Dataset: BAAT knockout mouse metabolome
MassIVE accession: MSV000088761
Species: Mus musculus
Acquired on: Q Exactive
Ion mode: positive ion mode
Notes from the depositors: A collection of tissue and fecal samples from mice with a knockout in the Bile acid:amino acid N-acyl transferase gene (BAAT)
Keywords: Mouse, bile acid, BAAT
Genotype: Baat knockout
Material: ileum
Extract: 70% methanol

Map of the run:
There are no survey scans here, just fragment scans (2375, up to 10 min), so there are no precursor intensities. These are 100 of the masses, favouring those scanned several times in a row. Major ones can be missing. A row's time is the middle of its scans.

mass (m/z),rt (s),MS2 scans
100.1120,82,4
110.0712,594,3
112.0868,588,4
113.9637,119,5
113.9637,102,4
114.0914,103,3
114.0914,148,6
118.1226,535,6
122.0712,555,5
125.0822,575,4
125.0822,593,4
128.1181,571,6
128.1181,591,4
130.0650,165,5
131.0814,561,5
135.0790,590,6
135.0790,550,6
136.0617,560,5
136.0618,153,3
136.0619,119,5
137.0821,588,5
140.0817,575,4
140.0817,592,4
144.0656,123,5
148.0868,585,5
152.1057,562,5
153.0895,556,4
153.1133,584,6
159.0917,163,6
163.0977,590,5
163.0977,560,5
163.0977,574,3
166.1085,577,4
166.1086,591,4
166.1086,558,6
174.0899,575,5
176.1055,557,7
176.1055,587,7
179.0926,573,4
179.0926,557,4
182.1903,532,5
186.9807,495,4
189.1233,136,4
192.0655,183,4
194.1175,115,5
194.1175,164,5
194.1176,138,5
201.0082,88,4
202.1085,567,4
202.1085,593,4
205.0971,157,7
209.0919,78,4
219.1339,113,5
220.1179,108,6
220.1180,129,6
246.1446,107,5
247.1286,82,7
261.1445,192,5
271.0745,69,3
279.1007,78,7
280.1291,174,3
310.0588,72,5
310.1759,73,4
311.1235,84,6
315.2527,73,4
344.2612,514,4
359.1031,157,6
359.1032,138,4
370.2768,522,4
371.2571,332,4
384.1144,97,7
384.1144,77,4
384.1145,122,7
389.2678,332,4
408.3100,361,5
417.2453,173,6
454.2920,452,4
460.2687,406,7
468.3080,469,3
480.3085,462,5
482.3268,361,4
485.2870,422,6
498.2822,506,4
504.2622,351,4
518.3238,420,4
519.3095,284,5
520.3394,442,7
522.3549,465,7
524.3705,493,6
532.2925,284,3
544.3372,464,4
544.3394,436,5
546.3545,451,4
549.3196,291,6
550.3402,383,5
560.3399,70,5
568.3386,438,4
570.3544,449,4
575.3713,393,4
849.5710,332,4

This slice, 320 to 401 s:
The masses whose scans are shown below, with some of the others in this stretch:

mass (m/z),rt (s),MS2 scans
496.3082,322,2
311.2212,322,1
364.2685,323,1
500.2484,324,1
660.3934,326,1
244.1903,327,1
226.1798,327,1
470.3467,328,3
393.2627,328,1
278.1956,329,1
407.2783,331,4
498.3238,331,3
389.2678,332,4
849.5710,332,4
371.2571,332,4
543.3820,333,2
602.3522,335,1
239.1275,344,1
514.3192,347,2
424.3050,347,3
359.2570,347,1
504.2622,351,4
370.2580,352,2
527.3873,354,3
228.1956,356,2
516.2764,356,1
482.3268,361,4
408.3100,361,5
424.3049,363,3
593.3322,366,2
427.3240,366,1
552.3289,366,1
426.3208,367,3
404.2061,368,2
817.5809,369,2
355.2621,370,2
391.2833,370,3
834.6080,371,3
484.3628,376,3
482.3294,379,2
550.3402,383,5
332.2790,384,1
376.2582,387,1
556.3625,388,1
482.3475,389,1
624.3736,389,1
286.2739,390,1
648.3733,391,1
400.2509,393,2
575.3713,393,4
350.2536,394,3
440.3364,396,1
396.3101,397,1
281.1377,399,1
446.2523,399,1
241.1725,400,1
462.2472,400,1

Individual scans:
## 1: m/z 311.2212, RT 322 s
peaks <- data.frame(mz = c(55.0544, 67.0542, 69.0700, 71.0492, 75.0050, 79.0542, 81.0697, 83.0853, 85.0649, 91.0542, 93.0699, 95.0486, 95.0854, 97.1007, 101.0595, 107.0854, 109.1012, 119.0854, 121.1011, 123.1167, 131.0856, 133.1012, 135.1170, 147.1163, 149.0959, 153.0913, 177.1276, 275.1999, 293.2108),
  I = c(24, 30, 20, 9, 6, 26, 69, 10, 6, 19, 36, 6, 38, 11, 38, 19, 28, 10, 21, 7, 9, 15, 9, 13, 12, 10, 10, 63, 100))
Composition C18H31O4+; not identified further. Estimated probability 1.00.
Peak formulas, by exact mass:
- 293.2108 C18H29O3+
- 275.1999 C18H27O2+
- 177.1276 C12H17O+
- 153.0913 C9H13O2+
- 149.0959 C10H13O+
- 147.1163 C11H15+
- 135.1170 C10H15+
- 133.1012 C10H13+
- 131.0856 C10H11+
- 123.1167 C9H15+
- 121.1011 C9H13+
- 119.0854 C9H11+
- 109.1012 C8H13+
- 107.0854 C8H11+
- 101.0595 C5H9O2+
- 97.1007 C7H13+
- 95.0854 C7H11+
- 95.0486 C6H7O+
- 93.0699 C7H9+
- 91.0542 C7H7+
- 85.0649 C5H9O+
- 83.0853 C6H11+
- 81.0697 C6H9+
- 79.0542 C6H7+
- 71.0492 C4H7O+
- 69.0700 C5H9+
- 67.0542 C5H7+
- 55.0544 C4H7+

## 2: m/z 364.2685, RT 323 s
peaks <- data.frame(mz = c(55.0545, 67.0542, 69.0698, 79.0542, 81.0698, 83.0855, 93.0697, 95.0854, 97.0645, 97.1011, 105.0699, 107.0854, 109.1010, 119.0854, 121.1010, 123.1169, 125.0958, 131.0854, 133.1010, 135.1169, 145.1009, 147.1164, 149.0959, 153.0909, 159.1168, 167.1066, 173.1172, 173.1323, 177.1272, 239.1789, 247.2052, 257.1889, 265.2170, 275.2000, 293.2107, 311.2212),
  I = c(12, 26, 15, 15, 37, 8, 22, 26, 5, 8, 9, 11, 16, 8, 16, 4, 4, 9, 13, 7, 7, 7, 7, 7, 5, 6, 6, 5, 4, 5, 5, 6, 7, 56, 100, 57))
Ion C18H38NO6+, likely [M+NH4]+ of C18H34O6; structure open. Estimated probability 1.00.
Candidates for C18H34O6 [M+NH4]+, with the chance of each:
- Phloionic acid, O=C(O)CCCCCCCC(O)C(O)CCCCCCCC(=O)O (0.46)
- other (0.54)
Peak formulas, by exact mass:
- 311.2212 C18H31O4+
- 293.2107 C18H29O3+
- 275.2000 C18H27O2+
- 265.2170 C17H29O2+
- 247.2052 C17H27O+
- 177.1272 C12H17O+
- 173.1323 C13H17+
- 173.1172 C9H17O3+
- 167.1066 C10H15O2+
- 159.1168 C12H15+
- 153.0909 C9H13O2+
- 149.0959 C10H13O+
- 147.1164 C11H15+
- 145.1009 C11H13+
- 135.1169 C10H15+
- 133.1010 C10H13+
- 131.0854 C10H11+
- 125.0958 C8H13O+
- 123.1169 C9H15+
- 121.1010 C9H13+
- 119.0854 C9H11+
- 109.1010 C8H13+
- 107.0854 C8H11+
- 105.0699 C8H9+
- 97.1011 C7H13+
- 97.0645 C6H9O+
- 95.0854 C7H11+
- 93.0697 C7H9+
- 83.0855 C6H11+
- 81.0698 C6H9+
- 79.0542 C6H7+
- 69.0698 C5H9+
- 67.0542 C5H7+
- 55.0545 C4H7+

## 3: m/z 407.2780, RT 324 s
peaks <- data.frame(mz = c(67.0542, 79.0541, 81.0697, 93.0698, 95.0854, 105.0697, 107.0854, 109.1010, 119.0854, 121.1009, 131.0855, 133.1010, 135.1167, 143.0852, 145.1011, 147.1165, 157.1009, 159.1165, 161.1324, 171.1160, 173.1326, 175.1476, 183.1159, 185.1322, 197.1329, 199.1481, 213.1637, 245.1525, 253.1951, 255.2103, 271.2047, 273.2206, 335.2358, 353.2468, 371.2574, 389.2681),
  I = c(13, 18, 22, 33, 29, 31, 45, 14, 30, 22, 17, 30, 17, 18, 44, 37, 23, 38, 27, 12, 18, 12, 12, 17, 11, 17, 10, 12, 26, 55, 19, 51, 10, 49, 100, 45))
Composition C24H39O5+; not identified further. Estimated probability 1.00.
Peak formulas, by exact mass:
- 389.2681 C24H37O4+
- 371.2574 C24H35O3+
- 353.2468 C24H33O2+
- 335.2358 C24H31O+
- 273.2206 C19H29O+
- 271.2047 C19H27O+
- 255.2103 C19H27+
- 245.1525 C16H21O2+
- 213.1637 C16H21+
- 199.1481 C15H19+
- 197.1329 C15H17+
- 185.1322 C14H17+
- 183.1159 C14H15+
- 175.1476 C13H19+
- 173.1326 C13H17+
- 171.1160 C13H15+
- 161.1324 C12H17+
- 159.1165 C12H15+
- 157.1009 C12H13+
- 147.1165 C11H15+
- 145.1011 C11H13+
- 143.0852 C11H11+
- 135.1167 C10H15+
- 133.1010 C10H13+
- 131.0855 C10H11+
- 121.1009 C9H13+
- 119.0854 C9H11+
- 109.1010 C8H13+
- 107.0854 C8H11+
- 105.0697 C8H9+
- 95.0854 C7H11+
- 93.0698 C7H9+
- 81.0697 C6H9+
- 79.0541 C6H7+
- 67.0542 C5H7+

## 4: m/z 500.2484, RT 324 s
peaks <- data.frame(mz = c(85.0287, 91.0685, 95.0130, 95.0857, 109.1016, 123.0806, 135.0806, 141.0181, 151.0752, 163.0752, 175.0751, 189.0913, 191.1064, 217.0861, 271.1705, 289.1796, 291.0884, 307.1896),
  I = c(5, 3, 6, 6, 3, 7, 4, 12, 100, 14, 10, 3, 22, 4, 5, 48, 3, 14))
Ion C24H38NO10+, likely [M+NH4]+ of C24H34O10; structure open. Estimated probability 0.97.
Peak formulas, by exact mass:
- 307.1896 C18H27O4+
- 289.1796 C18H25O3+
- 217.0861 C13H13O3+
- 191.1064 C12H15O2+
- 175.0751 C11H11O2+
- 163.0752 C10H11O2+
- 151.0752 C9H11O2+
- 141.0181 C6H5O4+
- 123.0806 C8H11O+
- 95.0857 C7H11+
- 95.0130 C5H3O2+
- 85.0287 C4H5O2+

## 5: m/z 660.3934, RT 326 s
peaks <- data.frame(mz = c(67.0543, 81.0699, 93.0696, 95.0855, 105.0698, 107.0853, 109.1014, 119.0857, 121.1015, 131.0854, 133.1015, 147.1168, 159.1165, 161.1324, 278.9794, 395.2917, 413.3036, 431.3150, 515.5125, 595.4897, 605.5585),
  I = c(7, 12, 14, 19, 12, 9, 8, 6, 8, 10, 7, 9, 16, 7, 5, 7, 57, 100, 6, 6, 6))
Ion C33H58NO12+, likely [M+NH4]+ of C33H54O12; structure open. Estimated probability 0.94.
Peak formulas, by exact mass:
- 431.3150 C27H43O4+
- 161.1324 C12H17+
- 159.1165 C12H15+
- 147.1168 C11H15+
- 133.1015 C10H13+
- 131.0854 C10H11+
- 121.1015 C9H13+
- 119.0857 C9H11+
- 109.1014 C8H13+
- 107.0853 C8H11+
- 105.0698 C8H9+
- 95.0855 C7H11+
- 93.0696 C7H9+
- 81.0699 C6H9+
- 67.0543 C5H7+

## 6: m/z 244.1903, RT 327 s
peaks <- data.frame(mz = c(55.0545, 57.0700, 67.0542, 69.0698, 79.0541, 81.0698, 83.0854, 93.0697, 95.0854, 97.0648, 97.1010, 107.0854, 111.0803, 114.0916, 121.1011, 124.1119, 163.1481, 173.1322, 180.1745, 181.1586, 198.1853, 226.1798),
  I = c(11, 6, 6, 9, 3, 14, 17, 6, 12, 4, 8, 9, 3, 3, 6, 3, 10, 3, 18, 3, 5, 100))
Ion C13H26NO3+, likely [M+H]+ of C13H25NO3; structure open. Estimated probability 0.98.
Candidates for C13H25NO3 [M+H]+, with the chance of each:
- 13-amino-13-oxotridecanoic acid, NC(=O)CCCCCCCCCCCC(=O)O (in silico) (0.21)
- other (0.79)
Peak formulas, by exact mass:
- 226.1798 C13H24NO2+
- 198.1853 C12H24NO+
- 180.1745 C12H22N+
- 163.1481 C12H19+
- 121.1011 C9H13+
- 107.0854 C8H11+
- 97.1010 C7H13+
- 95.0854 C7H11+
- 93.0697 C7H9+
- 83.0854 C6H11+
- 81.0698 C6H9+
- 69.0698 C5H9+
- 67.0542 C5H7+
- 57.0700 C4H9+
- 55.0545 C4H7+

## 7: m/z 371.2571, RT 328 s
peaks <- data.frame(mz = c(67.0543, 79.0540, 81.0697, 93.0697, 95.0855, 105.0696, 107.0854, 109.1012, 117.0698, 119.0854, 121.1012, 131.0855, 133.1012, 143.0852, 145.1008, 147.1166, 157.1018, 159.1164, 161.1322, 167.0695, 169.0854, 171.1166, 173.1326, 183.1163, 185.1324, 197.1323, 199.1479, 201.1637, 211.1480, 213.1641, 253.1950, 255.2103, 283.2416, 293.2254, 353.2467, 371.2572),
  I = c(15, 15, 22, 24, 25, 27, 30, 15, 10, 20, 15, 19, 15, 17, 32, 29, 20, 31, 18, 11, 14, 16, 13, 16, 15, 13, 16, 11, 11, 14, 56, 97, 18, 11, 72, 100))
Composition C24H35O3+; not identified further. Estimated probability 1.00. Likely class: Steroids and steroid derivatives.
Peak formulas, by exact mass:
- 371.2572 C24H35O3+ precursor
- 353.2467 C24H33O2+
- 293.2254 C22H29+
- 283.2416 C21H31+
- 255.2103 C19H27+
- 253.1950 C19H25+
- 213.1641 C16H21+
- 211.1480 C16H19+
- 201.1637 C15H21+
- 199.1479 C15H19+
- 197.1323 C15H17+
- 185.1324 C14H17+
- 183.1163 C14H15+
- 173.1326 C13H17+
- 171.1166 C13H15+
- 169.0854 C9H13O3+
- 167.0695 C9H11O3+
- 161.1322 C12H17+
- 159.1164 C12H15+
- 157.1018 C12H13+
- 147.1166 C11H15+
- 145.1008 C11H13+
- 143.0852 C11H11+
- 133.1012 C10H13+
- 131.0855 C10H11+
- 121.1012 C9H13+
- 119.0854 C9H11+
- 117.0698 C9H9+
- 109.1012 C8H13+
- 107.0854 C8H11+
- 105.0696 C8H9+
- 95.0855 C7H11+
- 93.0697 C7H9+
- 81.0697 C6H9+
- 79.0540 C6H7+
- 67.0543 C5H7+

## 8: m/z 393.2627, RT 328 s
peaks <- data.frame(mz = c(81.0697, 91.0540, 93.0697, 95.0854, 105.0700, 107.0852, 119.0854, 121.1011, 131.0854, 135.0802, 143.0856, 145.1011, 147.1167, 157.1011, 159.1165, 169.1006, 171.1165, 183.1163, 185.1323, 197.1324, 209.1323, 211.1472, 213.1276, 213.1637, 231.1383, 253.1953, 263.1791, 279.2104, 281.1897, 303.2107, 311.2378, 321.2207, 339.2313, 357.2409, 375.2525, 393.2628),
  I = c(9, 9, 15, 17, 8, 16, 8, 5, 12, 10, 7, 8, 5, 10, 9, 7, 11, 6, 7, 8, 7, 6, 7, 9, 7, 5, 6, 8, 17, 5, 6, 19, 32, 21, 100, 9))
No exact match. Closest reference: Digitoxigenin, CC12CCC(O)CC1CCC1C2CCC2(C)C(C3=CC(=O)OC3)CCC12O ([M+H]+ 375.2530), shifted by +18.0106 (+H2O). Ion formula C23H37O5+. Treat the relationship as a lead only.
Peak formulas, by exact mass:
- 393.2628 C23H37O5+ precursor
- 375.2525 C23H35O4+
- 357.2409 C23H33O3+
- 339.2313 C23H31O2+
- 321.2207 C23H29O+
- 311.2378 C22H31O+
- 279.2104 C21H27+
- 231.1383 C15H19O2+
- 213.1637 C16H21+
- 197.1324 C15H17+
- 185.1323 C14H17+
- 183.1163 C14H15+
- 171.1165 C13H15+
- 169.1006 C13H13+
- 159.1165 C12H15+
- 157.1011 C12H13+
- 147.1167 C11H15+
- 145.1011 C11H13+
- 143.0856 C11H11+
- 135.0802 C9H11O+
- 131.0854 C10H11+
- 121.1011 C9H13+
- 119.0854 C9H11+
- 107.0852 C8H11+
- 105.0700 C8H9+
- 95.0854 C7H11+
- 93.0697 C7H9+
- 91.0540 C7H7+
- 81.0697 C6H9+

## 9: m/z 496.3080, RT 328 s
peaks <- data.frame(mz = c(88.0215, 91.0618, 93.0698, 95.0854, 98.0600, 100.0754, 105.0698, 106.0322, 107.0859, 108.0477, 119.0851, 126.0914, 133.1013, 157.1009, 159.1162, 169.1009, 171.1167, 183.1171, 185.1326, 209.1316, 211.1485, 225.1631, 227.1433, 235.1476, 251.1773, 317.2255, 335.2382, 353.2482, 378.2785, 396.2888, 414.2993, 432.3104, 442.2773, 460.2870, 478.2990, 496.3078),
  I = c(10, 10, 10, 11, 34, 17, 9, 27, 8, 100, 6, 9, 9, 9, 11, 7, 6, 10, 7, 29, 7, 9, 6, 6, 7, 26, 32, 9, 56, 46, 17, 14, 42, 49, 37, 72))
Composition C27H46NO5S+; not identified further. Estimated probability 0.97. Likely class: Steroids and steroid derivatives.
Peak formulas, by exact mass:
- 496.3078 C27H46NO5S+ precursor
- 478.2990 C27H44NO4S+
- 460.2870 C27H42NO3S+
- 442.2773 C27H40NO2S+
- 432.3104 C26H42NO4+
- 414.2993 C26H40NO3+
- 396.2888 C26H38NO2+
- 378.2785 C26H36NO+
- 353.2482 C24H33O2+
- 317.2255 C24H29+
- 235.1476 C18H19+
- 227.1433 C16H19O+
- 225.1631 C17H21+
- 211.1485 C16H19+
- 209.1316 C16H17+
- 185.1326 C14H17+
- 183.1171 C14H15+
- 171.1167 C13H15+
- 169.1009 C13H13+
- 159.1162 C12H15+
- 157.1009 C12H13+
- 133.1013 C10H13+
- 126.0914 C7H12NO+
- 119.0851 C9H11+
- 108.0477 C3H10NOS+
- 107.0859 C8H11+
- 106.0322 C3H8NOS+
- 105.0698 C8H9+
- 100.0754 C5H10NO+
- 98.0600 C5H8NO+
- 95.0854 C7H11+
- 93.0698 C7H9+
- 88.0215 C3H6NS+

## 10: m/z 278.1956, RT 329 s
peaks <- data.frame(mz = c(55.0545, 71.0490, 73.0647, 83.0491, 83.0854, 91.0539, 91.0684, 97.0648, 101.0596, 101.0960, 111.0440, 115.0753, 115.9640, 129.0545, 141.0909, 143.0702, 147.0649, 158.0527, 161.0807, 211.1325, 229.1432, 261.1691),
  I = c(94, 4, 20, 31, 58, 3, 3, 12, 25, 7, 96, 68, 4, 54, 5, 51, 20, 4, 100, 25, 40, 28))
Ion C13H28NO5+, likely [M+NH4]+ of C13H24O5; structure open. Estimated probability 0.99.
Peak formulas, by exact mass:
- 261.1691 C13H25O5+
- 229.1432 C12H21O4+
- 211.1325 C12H19O3+
- 161.0807 C7H13O4+
- 147.0649 C6H11O4+
- 143.0702 C7H11O3+
- 141.0909 C8H13O2+
- 129.0545 C6H9O3+
- 115.0753 C6H11O2+
- 111.0440 C6H7O2+
- 101.0960 C6H13O+
- 101.0596 C5H9O2+
- 97.0648 C6H9O+
- 83.0854 C6H11+
- 83.0491 C5H7O+
- 73.0647 C4H9O+
- 71.0490 C4H7O+
- 55.0545 C4H7+

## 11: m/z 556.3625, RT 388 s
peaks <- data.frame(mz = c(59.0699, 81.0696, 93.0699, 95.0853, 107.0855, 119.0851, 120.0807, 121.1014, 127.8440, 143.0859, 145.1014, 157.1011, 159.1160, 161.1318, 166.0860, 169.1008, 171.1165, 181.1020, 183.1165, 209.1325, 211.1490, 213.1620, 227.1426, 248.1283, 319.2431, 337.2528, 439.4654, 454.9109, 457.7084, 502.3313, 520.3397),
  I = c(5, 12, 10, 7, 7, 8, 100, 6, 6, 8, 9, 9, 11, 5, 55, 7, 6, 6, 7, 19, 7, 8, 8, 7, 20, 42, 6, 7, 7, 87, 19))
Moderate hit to Phe-CA, CC(CCC(=O)NC(Cc1ccccc1)C(=O)O)C1CCC2C3C(O)CC4CC(O)CCC4(C)C3CC(O)C12C; C33H49NO6 as [M+H]+. The formula is firmer than the structure. The isomer Phe-gMCA (CC(CCC(=O)NC(Cc1ccccc1)C(=O)O)C1CCC2C3C(O)C(O)C4CC(O)CCC4(C)C3CCC12C) fits about as well.
Peak formulas, by exact mass:
- 520.3397 C33H46NO4+
- 502.3313 C33H44NO3+
- 337.2528 C24H33O+
- 248.1283 C14H18NO3+
- 227.1426 C16H19O+
- 209.1325 C16H17+
- 183.1165 C14H15+
- 171.1165 C13H15+
- 169.1008 C13H13+
- 166.0860 C9H12NO2+
- 161.1318 C12H17+
- 159.1160 C12H15+
- 157.1011 C12H13+
- 145.1014 C11H13+
- 143.0859 C11H11+
- 121.1014 C9H13+
- 120.0807 C8H10N+
- 119.0851 C9H11+
- 107.0855 C8H11+
- 95.0853 C7H11+
- 93.0699 C7H9+
- 81.0696 C6H9+

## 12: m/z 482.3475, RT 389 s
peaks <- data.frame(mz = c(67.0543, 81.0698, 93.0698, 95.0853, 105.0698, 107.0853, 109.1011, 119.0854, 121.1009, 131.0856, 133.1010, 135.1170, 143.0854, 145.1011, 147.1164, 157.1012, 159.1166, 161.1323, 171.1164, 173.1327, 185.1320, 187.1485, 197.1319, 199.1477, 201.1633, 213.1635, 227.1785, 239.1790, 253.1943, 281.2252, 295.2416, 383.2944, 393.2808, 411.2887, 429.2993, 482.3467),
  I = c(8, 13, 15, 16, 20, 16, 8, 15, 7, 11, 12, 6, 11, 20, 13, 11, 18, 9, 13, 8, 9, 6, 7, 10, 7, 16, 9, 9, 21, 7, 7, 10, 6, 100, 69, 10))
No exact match. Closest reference: trihydroxycholestanoic acid, CC(CCCC(C)C1CCC2C3C(O)CC4CC(O)CCC4(C)C3CC(O)C12C)C(=O)O ([M+NH4]+ 468.3684), shifted by +13.9793 (+O -H2). So [M+NH4]+ of C27H44O6. Reads as CH2 oxidized to a carbonyl. The scaffold is a hypothesis.
Peak formulas, by exact mass:
- 482.3467 C27H48NO6+ precursor
- 429.2993 C27H41O4+
- 411.2887 C27H39O3+
- 253.1943 C19H25+
- 227.1785 C17H23+
- 213.1635 C16H21+
- 201.1633 C15H21+
- 199.1477 C15H19+
- 197.1319 C15H17+
- 187.1485 C14H19+
- 185.1320 C14H17+
- 173.1327 C13H17+
- 171.1164 C13H15+
- 161.1323 C12H17+
- 159.1166 C12H15+
- 157.1012 C12H13+
- 147.1164 C11H15+
- 145.1011 C11H13+
- 135.1170 C10H15+
- 133.1010 C10H13+
- 131.0856 C10H11+
- 121.1009 C9H13+
- 119.0854 C9H11+
- 109.1011 C8H13+
- 107.0853 C8H11+
- 105.0698 C8H9+
- 95.0853 C7H11+
- 93.0698 C7H9+
- 81.0698 C6H9+

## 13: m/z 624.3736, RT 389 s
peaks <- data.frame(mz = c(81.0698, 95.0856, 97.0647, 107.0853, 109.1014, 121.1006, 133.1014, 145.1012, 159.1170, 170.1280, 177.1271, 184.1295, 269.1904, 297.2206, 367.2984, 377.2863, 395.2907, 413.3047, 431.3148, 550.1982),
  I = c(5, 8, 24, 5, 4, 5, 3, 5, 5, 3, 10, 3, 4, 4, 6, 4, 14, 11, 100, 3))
Ion C33H54NO10+, likely [M+NH4]+ of C33H50O10; structure open. Estimated probability 0.98.
Peak formulas, by exact mass:
- 431.3148 C27H43O4+
- 413.3047 C27H41O3+
- 367.2984 C26H39O+
- 297.2206 C21H29O+
- 269.1904 C19H25O+
- 177.1271 C12H17O+
- 159.1170 C12H15+
- 145.1012 C11H13+
- 121.1006 C9H13+
- 109.1014 C8H13+
- 107.0853 C8H11+
- 97.0647 C6H9O+
- 95.0856 C7H11+
- 81.0698 C6H9+

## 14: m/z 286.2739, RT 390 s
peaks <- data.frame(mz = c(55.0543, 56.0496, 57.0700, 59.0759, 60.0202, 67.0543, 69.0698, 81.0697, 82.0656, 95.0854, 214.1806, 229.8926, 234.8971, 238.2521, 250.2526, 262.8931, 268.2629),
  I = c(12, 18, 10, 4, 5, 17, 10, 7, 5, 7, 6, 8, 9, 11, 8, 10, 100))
Ion C17H36NO2+, likely [M+H]+ of C17H35NO2; structure open. Estimated probability 0.97.
Candidates for C17H35NO2 [M+H]+, with the chance of each:
- CCCCCCCCCCCC1CCC(O)C(CO)N1 (in silico) (0.09)
- 3-dehydro-15-methylhexadecasphinganine, CC(C)CCCCCCCCCCCC(=O)C(N)CO (0.05)
- other (0.86)
Peak formulas, by exact mass:
- 268.2629 C17H34NO+
- 250.2526 C17H32N+
- 238.2521 C16H32N+
- 214.1806 C12H24NO2+
- 95.0854 C7H11+
- 82.0656 C5H8N+
- 81.0697 C6H9+
- 69.0698 C5H9+
- 67.0543 C5H7+
- 57.0700 C4H9+
- 56.0496 C3H6N+
- 55.0543 C4H7+

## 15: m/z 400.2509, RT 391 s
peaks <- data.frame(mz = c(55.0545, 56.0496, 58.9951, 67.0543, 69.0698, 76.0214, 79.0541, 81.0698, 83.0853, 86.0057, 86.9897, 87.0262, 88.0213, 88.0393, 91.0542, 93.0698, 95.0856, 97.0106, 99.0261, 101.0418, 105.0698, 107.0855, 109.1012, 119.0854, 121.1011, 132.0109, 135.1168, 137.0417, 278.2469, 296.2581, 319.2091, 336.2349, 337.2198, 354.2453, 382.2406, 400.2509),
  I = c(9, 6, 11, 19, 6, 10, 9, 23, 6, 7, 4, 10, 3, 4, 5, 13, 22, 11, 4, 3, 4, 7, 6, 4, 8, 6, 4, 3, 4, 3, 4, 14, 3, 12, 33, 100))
Ion formula probably C21H38NO4S+. Estimated probability 0.89.
Peak formulas, by exact mass:
- 400.2509 C21H38NO4S+ precursor
- 382.2406 C21H36NO3S+
- 354.2453 C20H36NO2S+
- 337.2198 C20H33O2S+
- 336.2349 C20H34NOS+
- 319.2091 C20H31OS+
- 296.2581 C18H34NO2+
- 278.2469 C18H32NO+
- 137.0417 C8H9S+
- 135.1168 C10H15+
- 132.0109 C4H6NO2S+
- 121.1011 C9H13+
- 119.0854 C9H11+
- 109.1012 C8H13+
- 107.0855 C8H11+
- 105.0698 C8H9+
- 101.0418 C5H9S+
- 99.0261 C5H7S+
- 97.0106 C5H5S+
- 95.0856 C7H11+
- 93.0698 C7H9+
- 91.0542 C7H7+
- 88.0393 C3H6NO2+
- 88.0213 C3H6NS+
- 87.0262 C4H7S+
- 86.9897 C3H3OS+
- 86.0057 C3H4NS+
- 83.0853 C6H11+
- 81.0698 C6H9+
- 79.0541 C6H7+
- 76.0214 C2H6NS+
- 69.0698 C5H9+
- 67.0543 C5H7+
- 58.9951 C2H3S+
- 56.0496 C3H6N+
- 55.0545 C4H7+

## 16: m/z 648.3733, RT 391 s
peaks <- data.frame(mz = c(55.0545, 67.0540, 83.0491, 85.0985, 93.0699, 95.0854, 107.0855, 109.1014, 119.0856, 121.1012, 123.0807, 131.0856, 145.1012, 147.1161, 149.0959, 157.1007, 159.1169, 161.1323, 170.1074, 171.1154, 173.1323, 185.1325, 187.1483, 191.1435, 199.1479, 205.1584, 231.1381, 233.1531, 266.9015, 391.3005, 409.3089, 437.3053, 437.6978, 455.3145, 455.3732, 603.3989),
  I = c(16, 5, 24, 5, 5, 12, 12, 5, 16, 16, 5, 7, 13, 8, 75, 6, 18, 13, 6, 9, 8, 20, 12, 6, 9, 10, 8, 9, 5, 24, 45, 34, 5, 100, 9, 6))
Ion C35H54NO10+, likely [M+NH4]+ of C35H50O10; structure open. Estimated probability 0.96.
Peak formulas, by exact mass:
- 455.3145 C29H43O4+
- 437.3053 C29H41O3+
- 409.3089 C28H41O2+
- 391.3005 C28H39O+
- 233.1531 C15H21O2+
- 231.1381 C15H19O2+
- 205.1584 C14H21O+
- 199.1479 C15H19+
- 191.1435 C13H19O+
- 187.1483 C14H19+
- 185.1325 C14H17+
- 173.1323 C13H17+
- 161.1323 C12H17+
- 159.1169 C12H15+
- 157.1007 C12H13+
- 149.0959 C10H13O+
- 147.1161 C11H15+
- 145.1012 C11H13+
- 131.0856 C10H11+
- 123.0807 C8H11O+
- 121.1012 C9H13+
- 119.0856 C9H11+
- 109.1014 C8H13+
- 107.0855 C8H11+
- 95.0854 C7H11+
- 93.0699 C7H9+
- 83.0491 C5H7O+
- 67.0540 C5H7+
- 55.0545 C4H7+

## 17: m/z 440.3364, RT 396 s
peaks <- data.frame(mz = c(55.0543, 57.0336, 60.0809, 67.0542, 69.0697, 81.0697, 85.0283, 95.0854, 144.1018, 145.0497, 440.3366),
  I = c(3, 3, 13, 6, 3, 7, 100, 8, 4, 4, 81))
CAR 18:2;O, C25H45NO5, [M+H]+; acylcarnitine by its class-specific fragments.
Peak formulas, by exact mass:
- 440.3366 C25H46NO5+ precursor
- 95.0854 C7H11+
- 85.0283 C4H5O2+
- 81.0697 C6H9+
- 67.0542 C5H7+
- 60.0809 C3H10N+

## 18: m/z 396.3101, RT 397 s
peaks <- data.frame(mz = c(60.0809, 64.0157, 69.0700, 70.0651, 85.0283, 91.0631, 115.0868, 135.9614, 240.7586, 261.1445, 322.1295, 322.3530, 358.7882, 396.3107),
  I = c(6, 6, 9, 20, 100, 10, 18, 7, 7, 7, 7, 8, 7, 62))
Composition C23H42NO4+; not identified further. Estimated probability 0.98.
Peak formulas, by exact mass:
- 396.3107 C23H42NO4+ precursor
- 85.0283 C4H5O2+
- 70.0651 C4H8N+
- 69.0700 C5H9+
- 60.0809 C3H10N+

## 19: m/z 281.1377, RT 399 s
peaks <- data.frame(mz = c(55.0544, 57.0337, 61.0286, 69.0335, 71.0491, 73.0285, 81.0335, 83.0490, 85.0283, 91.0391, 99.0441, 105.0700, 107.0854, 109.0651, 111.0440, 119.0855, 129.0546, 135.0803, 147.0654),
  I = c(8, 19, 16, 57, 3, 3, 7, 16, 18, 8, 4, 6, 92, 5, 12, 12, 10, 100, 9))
Composition C15H21O5+; not identified further. Estimated probability 1.00.
Candidates for C15H22O6 [M+H-H2O]+, with the chance of each:
- Cc1ccc(C2OC(CO)C(O)C(C(O)CO)O2)cc1C (0.27)
- Cc1ccc(C2OCC(O)C(C(O)C(O)CO)O2)cc1C (0.09)
- Cc1ccc(C2OCC(O)C(C(O)C(O)CO)O2)c(C)c1 (0.07)
- other (0.57)
Peak formulas, by exact mass:
- 147.0654 C6H11O4+
- 135.0803 C9H11O+
- 129.0546 C6H9O3+
- 119.0855 C9H11+
- 111.0440 C6H7O2+
- 109.0651 C7H9O+
- 107.0854 C8H11+
- 105.0700 C8H9+
- 91.0391 C3H7O3+
- 85.0283 C4H5O2+
- 83.0490 C5H7O+
- 81.0335 C5H5O+
- 69.0335 C4H5O+
- 61.0286 C2H5O2+
- 57.0337 C3H5O+
- 55.0544 C4H7+

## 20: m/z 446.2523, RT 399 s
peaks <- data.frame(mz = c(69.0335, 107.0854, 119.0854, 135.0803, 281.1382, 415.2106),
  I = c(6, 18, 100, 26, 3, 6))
Ion C25H36NO6+, likely [M+NH4]+ of C25H32O6; structure open. Estimated probability 0.90.
Candidates for C25H32O6 [M+NH4]+, with the chance of each:
- Cc1ccc(C2OC(C(O)CO)C3OC(c4ccc(C)c(C)c4)OC(C)C3O2)cc1C (0.13)
- Cc1ccc(C2OC3COC(c4ccc(C(C)C)cc4)OC3C(C(O)CO)O2)cc1C (0.09)
- Cc1ccc(C2OCC3OC(c4ccc(C(C)C)cc4)OC(C(O)CO)C3O2)cc1C (0.05)
- other (0.73)
Peak formulas, by exact mass:
- 415.2106 C24H31O6+
- 135.0803 C9H11O+
- 119.0854 C9H11+
- 107.0854 C8H11+
- 69.0335 C4H5O+

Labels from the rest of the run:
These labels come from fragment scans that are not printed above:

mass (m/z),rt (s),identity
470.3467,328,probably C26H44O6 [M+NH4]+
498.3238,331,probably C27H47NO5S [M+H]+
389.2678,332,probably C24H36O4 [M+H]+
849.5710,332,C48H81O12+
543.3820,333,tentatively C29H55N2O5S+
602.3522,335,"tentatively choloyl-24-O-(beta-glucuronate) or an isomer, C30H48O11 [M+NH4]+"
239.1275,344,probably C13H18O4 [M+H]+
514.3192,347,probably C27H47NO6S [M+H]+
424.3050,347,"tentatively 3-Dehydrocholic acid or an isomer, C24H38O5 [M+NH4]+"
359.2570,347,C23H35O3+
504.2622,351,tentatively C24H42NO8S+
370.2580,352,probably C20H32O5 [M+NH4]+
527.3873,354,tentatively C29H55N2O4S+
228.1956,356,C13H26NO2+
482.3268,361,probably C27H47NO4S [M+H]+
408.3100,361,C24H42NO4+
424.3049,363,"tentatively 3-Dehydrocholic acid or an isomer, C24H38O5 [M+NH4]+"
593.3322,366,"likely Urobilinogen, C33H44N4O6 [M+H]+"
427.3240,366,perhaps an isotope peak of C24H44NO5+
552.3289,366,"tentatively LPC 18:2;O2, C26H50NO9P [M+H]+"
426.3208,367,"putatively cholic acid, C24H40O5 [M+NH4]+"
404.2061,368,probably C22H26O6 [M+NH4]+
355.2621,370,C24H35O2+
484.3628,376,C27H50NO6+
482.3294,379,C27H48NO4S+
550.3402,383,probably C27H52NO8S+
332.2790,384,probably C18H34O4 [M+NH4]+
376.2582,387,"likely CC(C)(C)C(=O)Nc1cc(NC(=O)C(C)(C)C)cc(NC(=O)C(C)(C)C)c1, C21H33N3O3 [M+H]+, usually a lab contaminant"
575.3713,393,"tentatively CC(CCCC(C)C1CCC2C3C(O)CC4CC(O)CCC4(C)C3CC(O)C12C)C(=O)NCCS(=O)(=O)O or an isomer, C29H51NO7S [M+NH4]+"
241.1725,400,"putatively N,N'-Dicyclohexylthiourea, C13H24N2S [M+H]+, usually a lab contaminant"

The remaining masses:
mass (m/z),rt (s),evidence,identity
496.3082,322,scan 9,C27H46NO5S+
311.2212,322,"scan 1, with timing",probably [M+H-2H2O]+ of the molecule that gives 364.2685 (C18H34O6)
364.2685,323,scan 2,probably C18H34O6 [M+NH4]+
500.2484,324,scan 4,probably C24H34O10 [M+NH4]+
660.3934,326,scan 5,probably C33H54O12 [M+NH4]+
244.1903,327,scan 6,probably C13H25NO3 [M+H]+
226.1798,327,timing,probably [M+H-H2O]+ of the molecule that gives 244.1903 (C13H25NO3)
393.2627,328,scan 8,C23H37O5+
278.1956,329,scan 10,probably C13H24O5 [M+NH4]+
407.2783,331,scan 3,C24H39O5+
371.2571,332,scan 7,C24H35O3+
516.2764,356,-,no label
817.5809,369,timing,probably [2M+H]+ of the molecule that gives 426.3208 (putatively cholic acid)
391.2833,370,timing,probably [M+H-H2O]+ of the molecule that gives 426.3208 (putatively cholic acid)
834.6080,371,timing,probably [2M+NH4]+ of the molecule that gives 426.3208 (putatively cholic acid)
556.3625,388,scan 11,"tentatively Phe-CA or an isomer, C33H49NO6 [M+H]+"
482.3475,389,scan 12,probably C27H44O6 [M+NH4]+
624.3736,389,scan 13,probably C33H50O10 [M+NH4]+
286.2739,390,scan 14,probably C17H35NO2 [M+H]+
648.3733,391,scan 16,probably C35H50O10 [M+NH4]+
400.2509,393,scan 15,tentatively C21H38NO4S+
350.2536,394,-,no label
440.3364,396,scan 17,"CAR 18:2;O, C25H45NO5 [M+H]+"
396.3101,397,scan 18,C23H42NO4+
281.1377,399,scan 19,C15H21O5+
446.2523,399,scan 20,probably C25H32O6 [M+NH4]+
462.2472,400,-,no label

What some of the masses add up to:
- At 323 s, 2 masses probably come from one molecule, C18H34O6: 364.2685 [M+NH4]+ and 311.2212 [M+H-2H2O]+.
- At 327 s, 2 masses probably come from one molecule, C13H25NO3: 244.1903 [M+H]+ and 226.1798 [M+H-H2O]+.
- At 367 s, 4 masses probably come from one molecule, putatively cholic acid (C24H40O5): 426.3208 [M+NH4]+, 391.2833 [M+H-H2O]+, 817.5809 [2M+H]+ and 834.6080 [2M+NH4]+.